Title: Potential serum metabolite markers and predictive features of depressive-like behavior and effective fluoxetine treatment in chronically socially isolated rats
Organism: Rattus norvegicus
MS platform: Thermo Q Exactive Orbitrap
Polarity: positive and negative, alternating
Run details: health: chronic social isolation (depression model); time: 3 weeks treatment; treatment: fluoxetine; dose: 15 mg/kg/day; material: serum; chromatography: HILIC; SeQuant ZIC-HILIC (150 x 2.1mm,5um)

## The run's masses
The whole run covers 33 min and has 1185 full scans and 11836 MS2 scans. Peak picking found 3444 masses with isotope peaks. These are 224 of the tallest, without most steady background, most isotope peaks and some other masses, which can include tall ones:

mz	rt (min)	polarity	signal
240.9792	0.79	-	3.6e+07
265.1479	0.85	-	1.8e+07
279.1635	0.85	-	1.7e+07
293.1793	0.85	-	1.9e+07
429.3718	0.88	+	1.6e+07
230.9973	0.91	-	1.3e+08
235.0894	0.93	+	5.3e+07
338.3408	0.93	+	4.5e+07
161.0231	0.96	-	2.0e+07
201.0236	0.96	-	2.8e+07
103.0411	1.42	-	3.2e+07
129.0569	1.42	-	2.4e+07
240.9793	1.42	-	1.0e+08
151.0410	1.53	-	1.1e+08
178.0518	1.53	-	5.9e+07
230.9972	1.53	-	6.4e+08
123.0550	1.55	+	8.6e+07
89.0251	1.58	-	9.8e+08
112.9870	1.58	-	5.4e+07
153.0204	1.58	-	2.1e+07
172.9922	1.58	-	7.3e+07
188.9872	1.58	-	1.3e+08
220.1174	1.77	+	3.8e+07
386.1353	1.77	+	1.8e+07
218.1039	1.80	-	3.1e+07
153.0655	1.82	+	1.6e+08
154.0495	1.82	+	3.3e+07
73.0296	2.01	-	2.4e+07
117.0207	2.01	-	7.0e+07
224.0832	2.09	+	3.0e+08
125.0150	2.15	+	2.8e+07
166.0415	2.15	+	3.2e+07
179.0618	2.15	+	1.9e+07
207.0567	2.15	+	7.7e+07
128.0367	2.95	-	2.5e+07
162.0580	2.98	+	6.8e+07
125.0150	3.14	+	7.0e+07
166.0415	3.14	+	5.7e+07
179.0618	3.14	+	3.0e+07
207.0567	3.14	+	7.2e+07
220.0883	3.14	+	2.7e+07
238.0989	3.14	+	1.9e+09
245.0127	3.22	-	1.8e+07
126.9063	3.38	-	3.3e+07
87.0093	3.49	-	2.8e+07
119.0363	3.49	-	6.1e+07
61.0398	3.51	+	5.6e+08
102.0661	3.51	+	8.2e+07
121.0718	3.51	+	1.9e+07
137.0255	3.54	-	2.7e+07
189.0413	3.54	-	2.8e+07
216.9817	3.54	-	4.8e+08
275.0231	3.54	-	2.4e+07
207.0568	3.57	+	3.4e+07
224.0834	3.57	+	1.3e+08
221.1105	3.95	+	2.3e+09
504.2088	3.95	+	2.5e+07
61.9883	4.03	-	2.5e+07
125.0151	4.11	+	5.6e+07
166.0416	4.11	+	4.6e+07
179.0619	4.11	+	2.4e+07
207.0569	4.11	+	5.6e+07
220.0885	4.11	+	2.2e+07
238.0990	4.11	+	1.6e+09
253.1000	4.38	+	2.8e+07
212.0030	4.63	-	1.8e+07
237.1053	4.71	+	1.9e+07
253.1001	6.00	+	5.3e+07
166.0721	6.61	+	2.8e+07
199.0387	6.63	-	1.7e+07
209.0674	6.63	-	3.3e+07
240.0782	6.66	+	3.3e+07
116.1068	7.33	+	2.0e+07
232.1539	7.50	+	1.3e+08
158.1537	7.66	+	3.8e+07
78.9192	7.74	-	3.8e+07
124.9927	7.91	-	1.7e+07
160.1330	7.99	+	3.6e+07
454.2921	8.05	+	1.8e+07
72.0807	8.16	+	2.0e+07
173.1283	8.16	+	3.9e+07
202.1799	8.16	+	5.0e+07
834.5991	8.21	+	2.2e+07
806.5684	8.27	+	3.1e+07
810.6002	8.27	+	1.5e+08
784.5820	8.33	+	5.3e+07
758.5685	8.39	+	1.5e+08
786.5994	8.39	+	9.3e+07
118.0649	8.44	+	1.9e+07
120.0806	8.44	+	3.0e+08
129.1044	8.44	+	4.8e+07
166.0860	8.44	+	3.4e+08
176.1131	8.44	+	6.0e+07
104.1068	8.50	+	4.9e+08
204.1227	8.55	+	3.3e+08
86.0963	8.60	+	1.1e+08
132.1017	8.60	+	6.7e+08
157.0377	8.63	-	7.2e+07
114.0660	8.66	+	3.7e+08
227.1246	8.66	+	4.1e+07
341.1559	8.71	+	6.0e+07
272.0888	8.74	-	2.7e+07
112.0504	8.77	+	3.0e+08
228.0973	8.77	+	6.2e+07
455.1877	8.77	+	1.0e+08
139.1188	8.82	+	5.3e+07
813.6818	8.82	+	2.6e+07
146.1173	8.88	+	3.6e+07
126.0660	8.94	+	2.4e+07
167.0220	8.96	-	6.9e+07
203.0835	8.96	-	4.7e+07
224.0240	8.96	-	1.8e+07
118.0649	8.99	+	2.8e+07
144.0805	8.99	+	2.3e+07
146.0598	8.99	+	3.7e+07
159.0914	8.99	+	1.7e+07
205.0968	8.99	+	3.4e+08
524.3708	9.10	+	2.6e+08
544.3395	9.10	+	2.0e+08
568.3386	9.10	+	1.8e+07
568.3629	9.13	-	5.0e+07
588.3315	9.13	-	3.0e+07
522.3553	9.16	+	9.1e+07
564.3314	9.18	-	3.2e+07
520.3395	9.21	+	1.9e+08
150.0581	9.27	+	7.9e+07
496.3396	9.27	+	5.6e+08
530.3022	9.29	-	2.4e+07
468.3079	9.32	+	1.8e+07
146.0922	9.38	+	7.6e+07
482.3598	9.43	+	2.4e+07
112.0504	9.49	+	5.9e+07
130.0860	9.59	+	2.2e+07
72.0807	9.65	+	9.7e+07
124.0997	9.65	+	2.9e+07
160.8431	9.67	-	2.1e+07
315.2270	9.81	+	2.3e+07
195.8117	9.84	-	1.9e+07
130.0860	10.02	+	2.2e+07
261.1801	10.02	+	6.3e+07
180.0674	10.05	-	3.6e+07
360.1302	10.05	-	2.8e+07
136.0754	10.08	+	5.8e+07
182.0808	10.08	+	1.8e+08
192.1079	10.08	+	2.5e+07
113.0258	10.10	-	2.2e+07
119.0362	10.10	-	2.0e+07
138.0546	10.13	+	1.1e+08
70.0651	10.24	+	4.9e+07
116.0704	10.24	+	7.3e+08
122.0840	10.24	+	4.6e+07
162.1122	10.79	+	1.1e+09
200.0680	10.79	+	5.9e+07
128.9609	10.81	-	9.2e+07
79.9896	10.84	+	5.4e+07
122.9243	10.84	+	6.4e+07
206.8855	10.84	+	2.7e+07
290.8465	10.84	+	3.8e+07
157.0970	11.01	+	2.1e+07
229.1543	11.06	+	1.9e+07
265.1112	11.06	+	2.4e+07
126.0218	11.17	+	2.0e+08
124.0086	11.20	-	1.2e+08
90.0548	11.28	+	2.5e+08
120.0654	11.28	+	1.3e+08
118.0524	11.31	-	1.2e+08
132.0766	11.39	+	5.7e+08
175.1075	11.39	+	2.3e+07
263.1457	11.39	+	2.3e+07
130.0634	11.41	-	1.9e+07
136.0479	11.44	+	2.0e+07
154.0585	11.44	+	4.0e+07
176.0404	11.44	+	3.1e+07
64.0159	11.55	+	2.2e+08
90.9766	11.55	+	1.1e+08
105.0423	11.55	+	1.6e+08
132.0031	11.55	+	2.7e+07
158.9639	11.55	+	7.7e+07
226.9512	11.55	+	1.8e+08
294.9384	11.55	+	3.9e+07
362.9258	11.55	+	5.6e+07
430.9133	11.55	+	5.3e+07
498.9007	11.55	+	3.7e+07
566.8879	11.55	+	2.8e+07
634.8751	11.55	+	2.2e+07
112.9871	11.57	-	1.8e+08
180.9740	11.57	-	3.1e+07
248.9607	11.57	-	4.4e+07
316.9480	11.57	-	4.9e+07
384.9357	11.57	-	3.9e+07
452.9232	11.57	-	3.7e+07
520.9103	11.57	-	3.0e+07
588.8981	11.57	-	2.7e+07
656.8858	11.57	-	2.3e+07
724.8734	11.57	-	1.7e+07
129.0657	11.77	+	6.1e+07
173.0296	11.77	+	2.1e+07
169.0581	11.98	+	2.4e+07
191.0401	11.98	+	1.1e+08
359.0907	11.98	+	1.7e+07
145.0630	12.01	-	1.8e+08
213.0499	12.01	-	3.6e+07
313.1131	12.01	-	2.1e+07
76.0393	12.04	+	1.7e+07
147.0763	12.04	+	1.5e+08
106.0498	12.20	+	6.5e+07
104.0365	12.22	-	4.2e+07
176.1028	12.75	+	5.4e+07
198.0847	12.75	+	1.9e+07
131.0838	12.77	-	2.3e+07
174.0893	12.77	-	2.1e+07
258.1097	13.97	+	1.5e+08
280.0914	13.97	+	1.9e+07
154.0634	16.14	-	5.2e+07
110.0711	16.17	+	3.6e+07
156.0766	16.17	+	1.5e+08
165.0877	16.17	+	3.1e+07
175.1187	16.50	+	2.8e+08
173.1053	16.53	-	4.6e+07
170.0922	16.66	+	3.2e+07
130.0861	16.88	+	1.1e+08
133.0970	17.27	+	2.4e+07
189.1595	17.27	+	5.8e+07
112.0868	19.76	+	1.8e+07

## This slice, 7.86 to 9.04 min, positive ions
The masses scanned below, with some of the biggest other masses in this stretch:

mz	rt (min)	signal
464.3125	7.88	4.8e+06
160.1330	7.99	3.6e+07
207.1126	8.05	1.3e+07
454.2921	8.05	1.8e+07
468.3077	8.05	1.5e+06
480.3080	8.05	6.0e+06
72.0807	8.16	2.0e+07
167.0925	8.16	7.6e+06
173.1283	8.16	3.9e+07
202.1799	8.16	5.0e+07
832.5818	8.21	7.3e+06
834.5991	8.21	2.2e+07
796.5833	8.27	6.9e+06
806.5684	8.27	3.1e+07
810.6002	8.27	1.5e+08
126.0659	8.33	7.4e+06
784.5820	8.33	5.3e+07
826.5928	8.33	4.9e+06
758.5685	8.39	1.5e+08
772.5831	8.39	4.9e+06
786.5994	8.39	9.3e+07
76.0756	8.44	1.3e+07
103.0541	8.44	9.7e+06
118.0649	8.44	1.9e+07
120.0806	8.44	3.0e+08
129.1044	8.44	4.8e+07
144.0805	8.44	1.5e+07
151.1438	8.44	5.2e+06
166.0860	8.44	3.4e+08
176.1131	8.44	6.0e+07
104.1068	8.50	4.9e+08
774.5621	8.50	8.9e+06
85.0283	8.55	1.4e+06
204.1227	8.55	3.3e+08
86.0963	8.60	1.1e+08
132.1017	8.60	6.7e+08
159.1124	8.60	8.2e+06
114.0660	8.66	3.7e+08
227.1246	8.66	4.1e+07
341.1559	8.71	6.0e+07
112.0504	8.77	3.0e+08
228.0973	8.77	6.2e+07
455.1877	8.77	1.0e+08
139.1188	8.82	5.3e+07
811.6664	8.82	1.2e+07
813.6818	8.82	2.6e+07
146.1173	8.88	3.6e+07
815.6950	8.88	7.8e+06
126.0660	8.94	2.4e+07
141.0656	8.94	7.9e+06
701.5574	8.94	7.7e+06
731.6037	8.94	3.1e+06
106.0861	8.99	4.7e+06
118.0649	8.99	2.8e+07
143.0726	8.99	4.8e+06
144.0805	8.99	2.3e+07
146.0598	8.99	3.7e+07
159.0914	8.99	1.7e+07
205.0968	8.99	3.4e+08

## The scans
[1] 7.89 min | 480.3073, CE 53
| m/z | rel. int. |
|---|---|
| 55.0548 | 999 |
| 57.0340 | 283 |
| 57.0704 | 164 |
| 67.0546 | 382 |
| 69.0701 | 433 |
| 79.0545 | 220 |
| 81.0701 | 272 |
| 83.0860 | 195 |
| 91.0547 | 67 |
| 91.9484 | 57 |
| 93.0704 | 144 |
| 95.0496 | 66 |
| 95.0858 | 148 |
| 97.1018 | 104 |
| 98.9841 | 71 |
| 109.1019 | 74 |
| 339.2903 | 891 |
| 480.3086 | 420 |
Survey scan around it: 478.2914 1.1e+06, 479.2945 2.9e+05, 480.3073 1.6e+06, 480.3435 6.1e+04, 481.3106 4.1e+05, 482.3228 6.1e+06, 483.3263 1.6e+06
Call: lysophosphatidylethanolamine; LPE 18:1; C23H46NO7P; [M+H]+.
Peaks:
- 480.3086: C23H47NO7P+ (precursor)
- 339.2903: C21H39O3+
- 109.1019: C8H13+
- 98.9841: H4O4P+
- 97.1018: C7H13+
- 95.0858: C7H11+
- 95.0496: C6H7O+
- 93.0704: C7H9+
- 91.0547: C7H7+
- 83.0860: C6H11+
- 81.0701: C6H9+
- 79.0545: C6H7+
- 69.0701: C5H9+
- 67.0546: C5H7+
- 57.0704: C4H9+
- 57.0340: C3H5O+
- 55.0548: C4H7+

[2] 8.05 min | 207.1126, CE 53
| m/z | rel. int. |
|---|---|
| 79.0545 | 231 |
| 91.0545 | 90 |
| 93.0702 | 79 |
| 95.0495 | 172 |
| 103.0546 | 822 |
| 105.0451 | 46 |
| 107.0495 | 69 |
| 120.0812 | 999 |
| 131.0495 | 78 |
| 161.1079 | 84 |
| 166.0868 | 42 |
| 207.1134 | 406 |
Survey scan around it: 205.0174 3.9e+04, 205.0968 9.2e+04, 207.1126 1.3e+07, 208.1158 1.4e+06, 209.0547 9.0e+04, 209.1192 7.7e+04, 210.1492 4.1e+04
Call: Likely formula C11H14N2O2 ([M+H]+, ion C11H15N2O2+). Confidence 1.00. Class: Carboxylic acids and derivatives.
Candidates for C11H14N2O2 [M+H]+, with the chance of each:
- CC(N)=NC(Cc1ccccc1)C(=O)O (in silico) 0.17
- none of these 0.83
Peaks:
- 207.1134: C11H15N2O2+ (precursor)
- 166.0868: C9H12NO2+ loss of C2H3N
- 161.1079: C10H13N2+ loss of CH2O2
- 131.0495: C9H7O+ loss of C2H8N2O
- 120.0812: C8H10N+ loss of C3H5NO2
- 107.0495: C7H7O+
- 105.0451: C6H5N2+
- 103.0546: C8H7+
- 95.0495: C6H7O+
- 93.0702: C7H9+
- 91.0545: C7H7+
- 79.0545: C6H7+

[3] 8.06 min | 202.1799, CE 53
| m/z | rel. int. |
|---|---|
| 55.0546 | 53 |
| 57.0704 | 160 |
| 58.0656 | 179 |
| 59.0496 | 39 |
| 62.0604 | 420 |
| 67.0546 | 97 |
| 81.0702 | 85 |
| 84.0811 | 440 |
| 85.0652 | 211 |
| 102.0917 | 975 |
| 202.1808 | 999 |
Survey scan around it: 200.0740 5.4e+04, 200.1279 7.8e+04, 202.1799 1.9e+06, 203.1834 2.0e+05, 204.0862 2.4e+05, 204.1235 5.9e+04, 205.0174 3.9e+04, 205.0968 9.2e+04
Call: Level 2: 4-Hydroxy-1-(2-hydroxyethyl)-2,2,6,6-tetramethylpiperidine | C11H23NO2 | [M+H]+ | CC1(C)CC(O)CC(C)(C)N1CCO.
Peaks:
- 202.1808: C11H24NO2+ (precursor)
- 102.0917: C5H12NO+
- 85.0652: C5H9O+
- 84.0811: C5H10N+ tetrahydropyridinium (piperidine type)
- 81.0702: C6H9+
- 67.0546: C5H7+
- 62.0604: C2H8NO+
- 59.0496: C3H7O+
- 58.0656: C3H8N+
- 57.0704: C4H9+
- 55.0546: C4H7+

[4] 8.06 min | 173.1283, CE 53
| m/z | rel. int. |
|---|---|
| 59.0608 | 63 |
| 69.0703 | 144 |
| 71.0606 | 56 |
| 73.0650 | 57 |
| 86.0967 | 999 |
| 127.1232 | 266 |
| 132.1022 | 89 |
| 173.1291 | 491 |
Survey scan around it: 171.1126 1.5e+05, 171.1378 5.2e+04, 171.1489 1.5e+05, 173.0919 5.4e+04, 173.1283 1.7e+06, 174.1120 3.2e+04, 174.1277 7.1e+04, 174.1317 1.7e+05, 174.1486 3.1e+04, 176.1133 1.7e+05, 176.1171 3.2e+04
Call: Level 3: related to the [M+H]+ ion of 2-methyl-2-(piperidin-1-yl)propanoic acid, CC(C)(C(=O)O)N1CCCCC1, with +N -CH (+0.9952 Da). That gives C8H16N2O2 ([M+H]+). The link is tentative.
Peaks:
- 173.1291: C8H17N2O2+ (precursor)
- 127.1232: C7H15N2+ loss of CH2O2
- 86.0967: C5H12N+ loss of C3H5NO2
- 71.0606: C3H7N2+
- 69.0703: C5H9+
- 59.0608: C2H7N2+

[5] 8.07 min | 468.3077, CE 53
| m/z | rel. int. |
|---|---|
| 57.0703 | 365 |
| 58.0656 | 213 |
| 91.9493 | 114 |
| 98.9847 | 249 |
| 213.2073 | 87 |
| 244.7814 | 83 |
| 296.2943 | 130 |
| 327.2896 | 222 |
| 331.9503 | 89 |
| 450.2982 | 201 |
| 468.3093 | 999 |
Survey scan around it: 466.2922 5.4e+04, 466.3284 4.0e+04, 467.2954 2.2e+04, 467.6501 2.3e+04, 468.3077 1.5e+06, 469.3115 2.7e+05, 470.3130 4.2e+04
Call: Fragments are those of a lysophosphatidylethanolamine. Mass fits LPE 17:0, C22H46NO7P, as [M+H]+.
Peaks:
- 468.3093: C22H47NO7P+ (precursor)
- 450.2982: C22H45NO6P+ loss of H2O
- 327.2896: C20H39O3+
- 98.9847: H4O4P+
- 58.0656: C3H8N+
- 57.0703: C4H9+

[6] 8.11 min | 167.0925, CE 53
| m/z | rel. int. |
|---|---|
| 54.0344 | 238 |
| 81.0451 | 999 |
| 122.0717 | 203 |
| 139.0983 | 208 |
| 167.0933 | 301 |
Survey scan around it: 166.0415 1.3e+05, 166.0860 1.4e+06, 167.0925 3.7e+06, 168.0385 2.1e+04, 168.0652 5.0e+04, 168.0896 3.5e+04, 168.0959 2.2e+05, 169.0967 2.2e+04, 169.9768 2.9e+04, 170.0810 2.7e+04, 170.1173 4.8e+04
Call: The ion is C7H11N4O+. Confidence 0.99. Class: Diazines.
Peaks:
- 167.0933: C7H11N4O+ (precursor)
- 139.0983: C6H11N4+ loss of CO
- 122.0717: C6H8N3+ loss of CH3NO
- 81.0451: C4H5N2+ loss of C3H6N2O
- 54.0344: C3H4N+

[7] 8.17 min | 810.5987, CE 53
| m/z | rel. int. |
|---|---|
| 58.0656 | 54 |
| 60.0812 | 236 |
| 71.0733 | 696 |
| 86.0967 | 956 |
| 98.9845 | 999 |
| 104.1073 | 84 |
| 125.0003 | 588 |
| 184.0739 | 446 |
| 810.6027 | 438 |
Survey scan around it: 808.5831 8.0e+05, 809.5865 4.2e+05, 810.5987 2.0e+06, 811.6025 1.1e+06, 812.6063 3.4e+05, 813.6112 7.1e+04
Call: [M+H]+ of PC 38:4, C46H84NO8P. Confidence 0.97.
Peaks:
- 810.6027: C46H85NO8P+ (precursor)
- 184.0739: C5H15NO4P+
- 125.0003: C2H6O4P+
- 104.1073: C5H14NO+
- 98.9845: H4O4P+
- 86.0967: C5H12N+
- 60.0812: C3H10N+
- 58.0656: C3H8N+

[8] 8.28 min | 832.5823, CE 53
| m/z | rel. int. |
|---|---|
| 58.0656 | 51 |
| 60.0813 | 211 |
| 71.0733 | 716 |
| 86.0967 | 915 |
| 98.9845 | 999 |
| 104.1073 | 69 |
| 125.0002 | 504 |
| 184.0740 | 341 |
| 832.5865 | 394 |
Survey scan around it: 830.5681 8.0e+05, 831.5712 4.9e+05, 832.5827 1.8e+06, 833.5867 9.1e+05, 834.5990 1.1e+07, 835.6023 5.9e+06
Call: Comes out with scan 7, and the two masses fit one molecule, C46H84NO8P, as [M+H]+ there and [M+Na]+ here. [M+Na]+ of PC 38:4, C46H84NO8P. This ion alone may not settle the call. Confidence 0.90.
Peaks:
- 832.5865: C46H84NNaO8P+ (precursor)
- 104.1073: C5H14NO+
- 86.0967: C5H12N+
- 60.0813: C3H10N+
- 58.0656: C3H8N+

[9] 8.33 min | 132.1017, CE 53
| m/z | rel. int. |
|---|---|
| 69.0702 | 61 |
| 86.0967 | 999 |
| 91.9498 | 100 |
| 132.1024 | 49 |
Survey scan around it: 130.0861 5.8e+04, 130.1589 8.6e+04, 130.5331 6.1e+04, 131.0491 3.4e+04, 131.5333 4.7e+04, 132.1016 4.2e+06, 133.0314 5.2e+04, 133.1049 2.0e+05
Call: Likely formula C6H13NO2 ([M+H]+, ion C6H14NO2+). Confidence 0.81.
Candidates for C6H13NO2 [M+H]+, with the chance of each:
- Leucine, CC(C)CC(N)C(=O)O 0.34
- Isoleucine, CCC(C)C(N)C(=O)O 0.08
- Norleucine, CCCCC(N)C(=O)O 0.04
- none of these 0.54
Peaks:
- 132.1024: C6H14NO2+ (precursor)
- 86.0967: C5H12N+ loss of CH2O2
- 69.0702: C5H9+ loss of CH5NO2

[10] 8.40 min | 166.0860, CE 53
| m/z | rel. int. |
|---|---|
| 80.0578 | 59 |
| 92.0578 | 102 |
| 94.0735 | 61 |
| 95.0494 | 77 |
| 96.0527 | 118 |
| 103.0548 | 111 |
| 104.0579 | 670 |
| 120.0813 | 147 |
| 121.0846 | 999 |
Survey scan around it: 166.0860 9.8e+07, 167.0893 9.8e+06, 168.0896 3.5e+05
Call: The ion is C9H12NO2+. Much of the strong signal is not assigned to this ion.

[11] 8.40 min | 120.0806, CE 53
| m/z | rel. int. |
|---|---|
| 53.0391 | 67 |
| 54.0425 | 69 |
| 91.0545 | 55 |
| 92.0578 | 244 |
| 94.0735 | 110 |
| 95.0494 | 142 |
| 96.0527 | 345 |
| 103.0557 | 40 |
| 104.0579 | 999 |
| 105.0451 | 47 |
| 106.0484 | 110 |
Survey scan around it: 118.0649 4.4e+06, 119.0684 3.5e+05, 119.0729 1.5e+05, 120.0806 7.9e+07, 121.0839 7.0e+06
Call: Appears at about the same time as scan 10, whose fragments include this mass, so it may be a piece formed before the scan. Without that clue: The ion is C8H10N+. Possibly formed in the source. Much of the strong signal is not assigned to this ion.

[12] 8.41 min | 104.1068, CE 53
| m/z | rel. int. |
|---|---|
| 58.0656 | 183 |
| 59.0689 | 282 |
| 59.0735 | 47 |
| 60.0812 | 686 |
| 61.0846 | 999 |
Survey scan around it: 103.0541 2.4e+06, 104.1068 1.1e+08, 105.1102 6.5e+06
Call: C5H14NO, seen as [M]+; assigned to Choline, C[N+](C)(C)CCO. Much of the strong signal is not assigned to this ion.

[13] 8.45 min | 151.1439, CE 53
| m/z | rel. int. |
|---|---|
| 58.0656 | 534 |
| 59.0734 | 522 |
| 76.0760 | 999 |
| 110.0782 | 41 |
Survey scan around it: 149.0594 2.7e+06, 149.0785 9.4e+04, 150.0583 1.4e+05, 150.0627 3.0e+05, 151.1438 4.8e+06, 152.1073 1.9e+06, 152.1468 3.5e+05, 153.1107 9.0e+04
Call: The ion is C6H19N2O2+. Confidence 1.00. Class: Organonitrogen compounds.
Peaks:
- 76.0760: C3H10NO+ loss of C3H9NO
- 58.0656: C3H8N+

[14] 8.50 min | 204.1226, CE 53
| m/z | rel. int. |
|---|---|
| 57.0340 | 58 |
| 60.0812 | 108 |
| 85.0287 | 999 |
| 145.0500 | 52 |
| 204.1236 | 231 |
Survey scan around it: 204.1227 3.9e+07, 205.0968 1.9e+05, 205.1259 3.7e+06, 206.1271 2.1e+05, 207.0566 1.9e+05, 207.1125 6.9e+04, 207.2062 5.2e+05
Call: [M]+ of Acetylcarnitine (C9H18NO4); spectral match. CC(=O)OC(CC(=O)O)C[N+](C)(C)C. Belongs to Fatty Acyls.
Peaks:
- 204.1236: C9H18NO4+ (precursor)
- 145.0500: C6H9O4+ (*CC(CC(=O)O)OC(C)=O)
- 85.0287: C4H5O2+ acylcarnitine marker
- 60.0812: C3H10N+ protonated trimethylamine
- 57.0340: C3H5O+

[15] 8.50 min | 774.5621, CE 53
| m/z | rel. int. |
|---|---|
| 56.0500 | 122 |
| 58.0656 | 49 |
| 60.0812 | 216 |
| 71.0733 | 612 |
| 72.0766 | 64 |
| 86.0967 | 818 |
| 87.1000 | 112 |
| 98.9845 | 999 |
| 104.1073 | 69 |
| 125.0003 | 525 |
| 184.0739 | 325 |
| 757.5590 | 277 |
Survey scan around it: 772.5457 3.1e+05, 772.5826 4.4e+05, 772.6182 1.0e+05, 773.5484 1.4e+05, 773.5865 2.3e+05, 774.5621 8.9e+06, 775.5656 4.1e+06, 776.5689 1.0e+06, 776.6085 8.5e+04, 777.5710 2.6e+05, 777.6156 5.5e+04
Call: Tentatively the lipid PC 34:2;O (C42H80NO9P, [M+H]+). Confidence 0.57.
Peaks:
- 184.0739: C5H15NO4P+
- 125.0003: C2H6O4P+
- 104.1073: C5H14NO+
- 98.9845: H4O4P+
- 86.0967: C5H12N+
- 60.0812: C3H10N+
- 58.0656: C3H8N+
- 56.0500: C3H6N+

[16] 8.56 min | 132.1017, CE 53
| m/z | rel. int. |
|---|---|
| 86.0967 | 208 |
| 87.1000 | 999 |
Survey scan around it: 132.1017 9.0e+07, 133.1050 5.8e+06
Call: The ion is C6H14NO2+. Much of the strong signal is not assigned to this ion.

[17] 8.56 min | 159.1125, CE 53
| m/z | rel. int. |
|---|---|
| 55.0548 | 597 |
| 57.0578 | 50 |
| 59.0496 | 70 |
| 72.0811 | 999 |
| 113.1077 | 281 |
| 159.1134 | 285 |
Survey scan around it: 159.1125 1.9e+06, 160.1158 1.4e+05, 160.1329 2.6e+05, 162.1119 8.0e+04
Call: Likely formula C7H14N2O2 ([M+H]+, ion C7H15N2O2+). Confidence 0.99. Class: Carboxylic acids and derivatives.
Candidates for C7H14N2O2 [M+H]+, with the chance of each:
- C=C(N)NC(C(=O)O)C(C)C (in silico) 0.22
- none of these 0.78
Peaks:
- 159.1134: C7H15N2O2+ (precursor)
- 113.1077: C6H13N2+ loss of CH2O2
- 72.0811: C4H10N+ loss of C3H5NO2
- 59.0496: C3H7O+
- 55.0548: C4H7+

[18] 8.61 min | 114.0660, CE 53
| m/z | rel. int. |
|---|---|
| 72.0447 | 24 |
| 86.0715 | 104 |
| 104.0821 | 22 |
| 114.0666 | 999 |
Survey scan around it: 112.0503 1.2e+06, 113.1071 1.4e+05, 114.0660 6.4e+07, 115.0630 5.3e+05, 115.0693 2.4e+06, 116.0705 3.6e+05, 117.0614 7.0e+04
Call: [M+H]+ of C4H7N3O, probably Creatinine, CN1CC(=O)NC1=N. Confidence 0.71.
Candidates, with the chance of each:
- Creatinine, CN1CC(=O)NC1=N as [M+H]+ 0.71
- Creatine, CN(CC(=O)O)C(=N)N as [M+H-H2O]+ 0.05
- none of these 0.24
Peaks:
- 114.0666: C4H8N3O+ (precursor)
- 86.0715: C3H8N3+ loss of CO
- 72.0447: C3H6NO+ loss of CH2N2

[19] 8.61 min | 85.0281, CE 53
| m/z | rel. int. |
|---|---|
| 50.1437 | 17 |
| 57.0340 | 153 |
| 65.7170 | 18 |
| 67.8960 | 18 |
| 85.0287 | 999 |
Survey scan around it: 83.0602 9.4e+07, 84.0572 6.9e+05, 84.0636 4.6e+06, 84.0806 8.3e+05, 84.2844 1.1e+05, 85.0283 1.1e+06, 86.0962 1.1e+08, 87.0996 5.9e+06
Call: Elutes with scan 14, which has this ion among its fragments, so it may be a piece broken off in the ion source. Without that clue: Likely formula C4H4O2 ([M+H]+, ion C4H5O2+). A better scan would help confirm this. Confidence 0.71.
Candidates for C4H4O2 [M+H]+, with the chance of each:
- 2(5H)-Furanone, O=C1C=CCO1 0.22
- 3-methylcyclopropane-1,2-dione, CC1C(=O)C1=O 0.03
- none of these 0.75
Peaks:
- 85.0287: C4H5O2+ (precursor)
- 57.0340: C3H5O+ loss of CO

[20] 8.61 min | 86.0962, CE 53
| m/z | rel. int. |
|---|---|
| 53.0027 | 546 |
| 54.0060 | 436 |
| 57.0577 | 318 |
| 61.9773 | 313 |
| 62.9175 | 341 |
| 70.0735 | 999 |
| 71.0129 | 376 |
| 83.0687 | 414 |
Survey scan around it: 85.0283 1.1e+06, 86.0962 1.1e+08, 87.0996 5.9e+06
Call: This mass peaks at the same time as that of scan 9, which has this ion among its fragments, so it may be a piece formed before the scan. Going by this scan only: Ion formula probably C5H12N+. A better scan would help confirm this. Much of the strong signal is not assigned to this ion.

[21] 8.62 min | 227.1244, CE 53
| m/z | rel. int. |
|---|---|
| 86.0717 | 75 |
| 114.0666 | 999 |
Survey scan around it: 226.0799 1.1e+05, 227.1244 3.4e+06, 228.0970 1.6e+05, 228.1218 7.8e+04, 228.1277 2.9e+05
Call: Comes out with scan 18, and the two masses fit one molecule, C4H7N3O, as [M+H]+ there and [2M+H]+ here. That would make the ion C8H15N6O2+.
Peaks:
- 114.0666: C4H8N3O+
- 86.0717: C3H8N3+

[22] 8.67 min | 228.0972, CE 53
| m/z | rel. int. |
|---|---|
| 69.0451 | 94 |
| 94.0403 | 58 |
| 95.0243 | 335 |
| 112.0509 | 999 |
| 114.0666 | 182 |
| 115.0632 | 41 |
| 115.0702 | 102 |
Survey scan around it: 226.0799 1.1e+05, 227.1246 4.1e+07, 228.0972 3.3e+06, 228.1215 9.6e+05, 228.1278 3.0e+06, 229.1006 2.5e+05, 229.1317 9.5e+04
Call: Neutral formula C9H13N3O4 ([M+H]+); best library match Deoxycytidine, SMILES C1(CO)OC(n2ccc(=N)nc2O)CC1O.
Peaks:
- 112.0509: C4H6N3O+ (*n1ccc(=N)nc1O)
- 95.0243: C4H3N2O+
- 94.0403: C4H4N3+
- 69.0451: C3H5N2+

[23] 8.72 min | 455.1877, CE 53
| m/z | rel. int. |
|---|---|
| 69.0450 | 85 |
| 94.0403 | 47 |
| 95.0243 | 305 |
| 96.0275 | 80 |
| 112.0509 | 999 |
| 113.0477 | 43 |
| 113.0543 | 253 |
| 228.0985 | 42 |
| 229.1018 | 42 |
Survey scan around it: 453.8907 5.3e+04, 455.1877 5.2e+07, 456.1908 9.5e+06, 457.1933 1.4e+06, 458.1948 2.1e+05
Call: Elutes with scan 22, and together they fit one molecule, C9H13N3O4, as [M+H]+ there and [2M+H]+ here. That would make the ion C18H27N6O8+.
Peaks:
- 228.0985: C9H14N3O4+
- 112.0509: C4H6N3O+
- 95.0243: C4H3N2O+
- 94.0403: C4H4N3+
- 69.0450: C3H5N2+

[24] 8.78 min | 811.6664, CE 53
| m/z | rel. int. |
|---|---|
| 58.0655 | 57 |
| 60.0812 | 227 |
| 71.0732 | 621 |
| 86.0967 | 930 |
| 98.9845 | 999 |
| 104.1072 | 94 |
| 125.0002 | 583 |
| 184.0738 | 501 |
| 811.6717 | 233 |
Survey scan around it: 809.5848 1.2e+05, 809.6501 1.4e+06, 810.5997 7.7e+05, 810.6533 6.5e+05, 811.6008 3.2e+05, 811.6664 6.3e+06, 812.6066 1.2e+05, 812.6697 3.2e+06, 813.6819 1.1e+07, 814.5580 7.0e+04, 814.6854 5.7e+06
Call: Lipid: SM 42:3;O2 (C47H91N2O6P, [M+H]+).
Peaks:
- 811.6717: C47H92N2O6P+ (precursor)
- 184.0738: C5H15NO4P+
- 125.0002: C2H6O4P+
- 104.1072: C5H14NO+
- 98.9845: H4O4P+
- 86.0967: C5H12N+
- 60.0812: C3H10N+
- 58.0655: C3H8N+

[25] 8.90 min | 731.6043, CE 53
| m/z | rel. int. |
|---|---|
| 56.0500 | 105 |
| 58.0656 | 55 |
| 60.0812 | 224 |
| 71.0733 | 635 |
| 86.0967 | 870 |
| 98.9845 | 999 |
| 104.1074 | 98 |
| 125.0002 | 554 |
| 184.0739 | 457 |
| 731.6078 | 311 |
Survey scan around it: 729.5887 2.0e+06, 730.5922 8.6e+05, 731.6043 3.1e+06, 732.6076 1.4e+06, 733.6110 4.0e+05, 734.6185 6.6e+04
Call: [M]+ of SM 36:1;O2, C41H84N2O6P. Confidence 0.95.
Peaks:
- 731.6078: C41H84N2O6P+ (precursor)
- 184.0739: C5H15NO4P+
- 125.0002: C2H6O4P+
- 104.1074: C5H14NO+
- 98.9845: H4O4P+
- 86.0967: C5H12N+
- 60.0812: C3H10N+
- 58.0656: C3H8N+
- 56.0500: C3H6N+

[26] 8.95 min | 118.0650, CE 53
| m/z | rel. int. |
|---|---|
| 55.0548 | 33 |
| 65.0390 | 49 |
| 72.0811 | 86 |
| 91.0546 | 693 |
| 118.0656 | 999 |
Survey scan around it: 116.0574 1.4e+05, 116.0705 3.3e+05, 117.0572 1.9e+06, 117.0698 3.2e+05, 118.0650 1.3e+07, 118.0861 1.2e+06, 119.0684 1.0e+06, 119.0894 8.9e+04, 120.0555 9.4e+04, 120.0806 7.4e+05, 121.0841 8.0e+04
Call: The ion is C8H8N+. Possibly formed in the source. Confidence 1.00.
Peaks:
- 118.0656: C8H8N+ (precursor)
- 91.0546: C7H7+ loss of HCN
- 65.0390: C5H5+ loss of C3H3N

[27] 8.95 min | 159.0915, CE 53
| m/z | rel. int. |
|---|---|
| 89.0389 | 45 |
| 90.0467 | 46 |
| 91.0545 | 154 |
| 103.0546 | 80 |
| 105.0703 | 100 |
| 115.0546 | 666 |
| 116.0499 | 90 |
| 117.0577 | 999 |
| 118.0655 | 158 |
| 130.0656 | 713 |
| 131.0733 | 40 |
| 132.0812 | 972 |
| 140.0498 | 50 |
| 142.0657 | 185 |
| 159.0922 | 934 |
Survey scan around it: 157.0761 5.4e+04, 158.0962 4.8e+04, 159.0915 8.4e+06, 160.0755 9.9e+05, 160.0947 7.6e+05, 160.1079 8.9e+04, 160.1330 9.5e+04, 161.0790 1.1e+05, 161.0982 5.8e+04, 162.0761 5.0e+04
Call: Likely formula C10H10N2 ([M+H]+, ion C10H11N2+). Confidence 0.94. Class: Indoles and derivatives.
Candidates for C10H10N2 [M+H]+, with the chance of each:
- 1,2,3,4-tetrahydropyrrolo[2,3-b]indole, c1ccc2c3c([nH]c2c1)NCC3 0.39
- 3-(aziridin-2-yl)-1H-indole, c1ccc2c(C3CN3)c[nH]c2c1 0.10
- 2-(1H-indol-3-yl)ethanimine, N=CCc1c[nH]c2ccccc12 0.06
- none of these 0.45
Peaks:
- 159.0922: C10H11N2+ (precursor)
- 142.0657: C10H8N+ loss of NH3
- 132.0812: C9H10N+ loss of HCN
- 130.0656: C9H8N+ loss of CH3N
- 118.0655: C8H8N+ loss of C2H3N
- 117.0577: C8H7N+•
- 116.0499: C8H6N+ loss of C2H5N
- 115.0546: C9H7+ loss of CH4N2
- 105.0703: C8H9+ loss of C2H2N2
- 103.0546: C8H7+ loss of C2H4N2
- 91.0545: C7H7+ loss of C3H4N2
- 89.0389: C7H5+ loss of C3H6N2

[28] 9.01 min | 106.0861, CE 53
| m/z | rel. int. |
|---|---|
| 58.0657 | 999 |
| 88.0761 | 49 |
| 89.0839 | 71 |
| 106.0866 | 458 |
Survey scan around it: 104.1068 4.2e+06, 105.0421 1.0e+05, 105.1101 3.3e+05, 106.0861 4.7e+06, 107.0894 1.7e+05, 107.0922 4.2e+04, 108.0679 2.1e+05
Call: Likely formula C4H11NO2 ([M+H]+, ion C4H12NO2+). Confidence 0.92.
Candidates for C4H11NO2 [M+H]+, with the chance of each:
- 2-hydroxy-N,N-dimethylethanamine oxide, C[N+](C)([O-])CCO 0.49
- none of these 0.51
Peaks:
- 106.0866: C4H12NO2+ (precursor)
- 88.0761: C4H10NO+ loss of H2O
- 58.0657: C3H8N+ loss of CH4O2

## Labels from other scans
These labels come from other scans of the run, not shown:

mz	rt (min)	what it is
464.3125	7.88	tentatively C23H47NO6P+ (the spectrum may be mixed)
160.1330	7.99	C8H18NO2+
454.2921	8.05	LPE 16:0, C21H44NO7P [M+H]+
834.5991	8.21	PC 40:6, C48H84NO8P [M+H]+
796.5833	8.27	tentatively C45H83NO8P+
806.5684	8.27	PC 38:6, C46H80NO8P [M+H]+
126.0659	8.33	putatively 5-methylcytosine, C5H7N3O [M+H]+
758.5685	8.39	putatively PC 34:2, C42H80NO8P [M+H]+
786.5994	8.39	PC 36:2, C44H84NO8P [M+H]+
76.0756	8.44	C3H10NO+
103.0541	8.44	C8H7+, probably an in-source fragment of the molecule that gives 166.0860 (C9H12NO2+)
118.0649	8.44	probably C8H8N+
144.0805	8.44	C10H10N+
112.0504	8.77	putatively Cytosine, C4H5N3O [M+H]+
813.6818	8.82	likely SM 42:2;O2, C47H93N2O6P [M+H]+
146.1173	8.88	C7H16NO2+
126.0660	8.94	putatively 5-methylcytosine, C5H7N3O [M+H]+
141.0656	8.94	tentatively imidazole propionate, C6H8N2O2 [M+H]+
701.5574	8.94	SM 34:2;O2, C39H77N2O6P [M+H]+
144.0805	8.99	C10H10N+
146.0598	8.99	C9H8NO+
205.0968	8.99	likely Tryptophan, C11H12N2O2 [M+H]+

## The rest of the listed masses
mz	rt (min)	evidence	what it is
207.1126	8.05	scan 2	probably C11H14N2O2 [M+H]+
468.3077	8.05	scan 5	LPE 17:0, C22H46NO7P [M+H]+
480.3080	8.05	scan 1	LPE 18:1, C23H46NO7P [M+H]+
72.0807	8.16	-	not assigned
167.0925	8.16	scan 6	C7H11N4O+
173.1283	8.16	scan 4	probably C8H16N2O2 [M+H]+
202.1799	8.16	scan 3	putatively 4-Hydroxy-1-(2-hydroxyethyl)-2,2,6,6-tetramethylpiperidine, C11H23NO2 [M+H]+, usually a lab contaminant
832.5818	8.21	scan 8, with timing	probably [M+Na]+ of the molecule that gives 810.6002 (PC 38:4)
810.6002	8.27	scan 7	PC 38:4, C46H84NO8P [M+H]+
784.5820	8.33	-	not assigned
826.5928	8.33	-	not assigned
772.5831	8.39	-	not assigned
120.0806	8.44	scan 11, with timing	C8H10N+, probably an in-source fragment of the molecule that gives 166.0860 (C9H12NO2+)
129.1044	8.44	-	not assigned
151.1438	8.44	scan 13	C6H19N2O2+
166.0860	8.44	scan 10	probably C9H12NO2+ (the spectrum may be mixed)
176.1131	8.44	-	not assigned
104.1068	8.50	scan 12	likely Choline, C5H14NO [M]+ (the spectrum may be mixed)
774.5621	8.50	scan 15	tentatively PC 34:2;O, C42H80NO9P [M+H]+
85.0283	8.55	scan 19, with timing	C4H5O2+, probably an in-source fragment of the molecule that gives 204.1227 (putatively Acetylcarnitine)
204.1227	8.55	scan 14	putatively Acetylcarnitine, C9H18NO4 [M]+
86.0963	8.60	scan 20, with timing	C5H12N+, probably an in-source fragment of the molecule that gives 132.1017 (C6H13NO2)
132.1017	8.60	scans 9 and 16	probably C6H13NO2 [M+H]+
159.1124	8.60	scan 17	probably C7H14N2O2 [M+H]+
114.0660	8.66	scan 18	likely Creatinine, C4H7N3O [M+H]+
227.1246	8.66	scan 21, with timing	probably [2M+H]+ of the molecule that gives 114.0660 (likely Creatinine)
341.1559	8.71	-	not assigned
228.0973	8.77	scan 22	putatively Deoxycytidine, C9H13N3O4 [M+H]+
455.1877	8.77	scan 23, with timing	probably [2M+H]+ of the molecule that gives 228.0973 (putatively Deoxycytidine)
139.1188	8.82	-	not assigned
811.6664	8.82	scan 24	SM 42:3;O2, C47H91N2O6P [M+H]+
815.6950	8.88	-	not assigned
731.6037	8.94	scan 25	SM 36:1;O2, C41H84N2O6P [M]+
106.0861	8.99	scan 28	probably C4H11NO2 [M+H]+
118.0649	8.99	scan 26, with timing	C8H8N+, probably an in-source fragment of the molecule that gives 159.0914 (C10H10N2)
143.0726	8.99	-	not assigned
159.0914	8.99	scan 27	probably C10H10N2 [M+H]+

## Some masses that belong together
- At 8.27 min, 2 masses probably come from one molecule, PC 38:4 (C46H84NO8P): 810.6002 [M+H]+ and 832.5818 [M+Na]+.
- At 8.55 min, 2 masses probably come from one molecule, putatively Acetylcarnitine (C9H18NO4): 204.1227 [M]+ and 85.0283 fragment.
- At 8.60 min, 2 masses probably come from one molecule, C6H13NO2: 132.1017 [M+H]+ and 86.0963 fragment.
- At 8.66 min, 2 masses probably come from one molecule, likely Creatinine (C4H7N3O): 114.0660 [M+H]+ and 227.1246 [2M+H]+.
- At 8.77 min, 2 masses probably come from one molecule, putatively Deoxycytidine (C9H13N3O4): 228.0973 [M+H]+ and 455.1877 [2M+H]+.
- At 8.99 min, 2 masses probably come from one molecule, C10H10N2: 159.0914 [M+H]+ and 118.0649 fragment.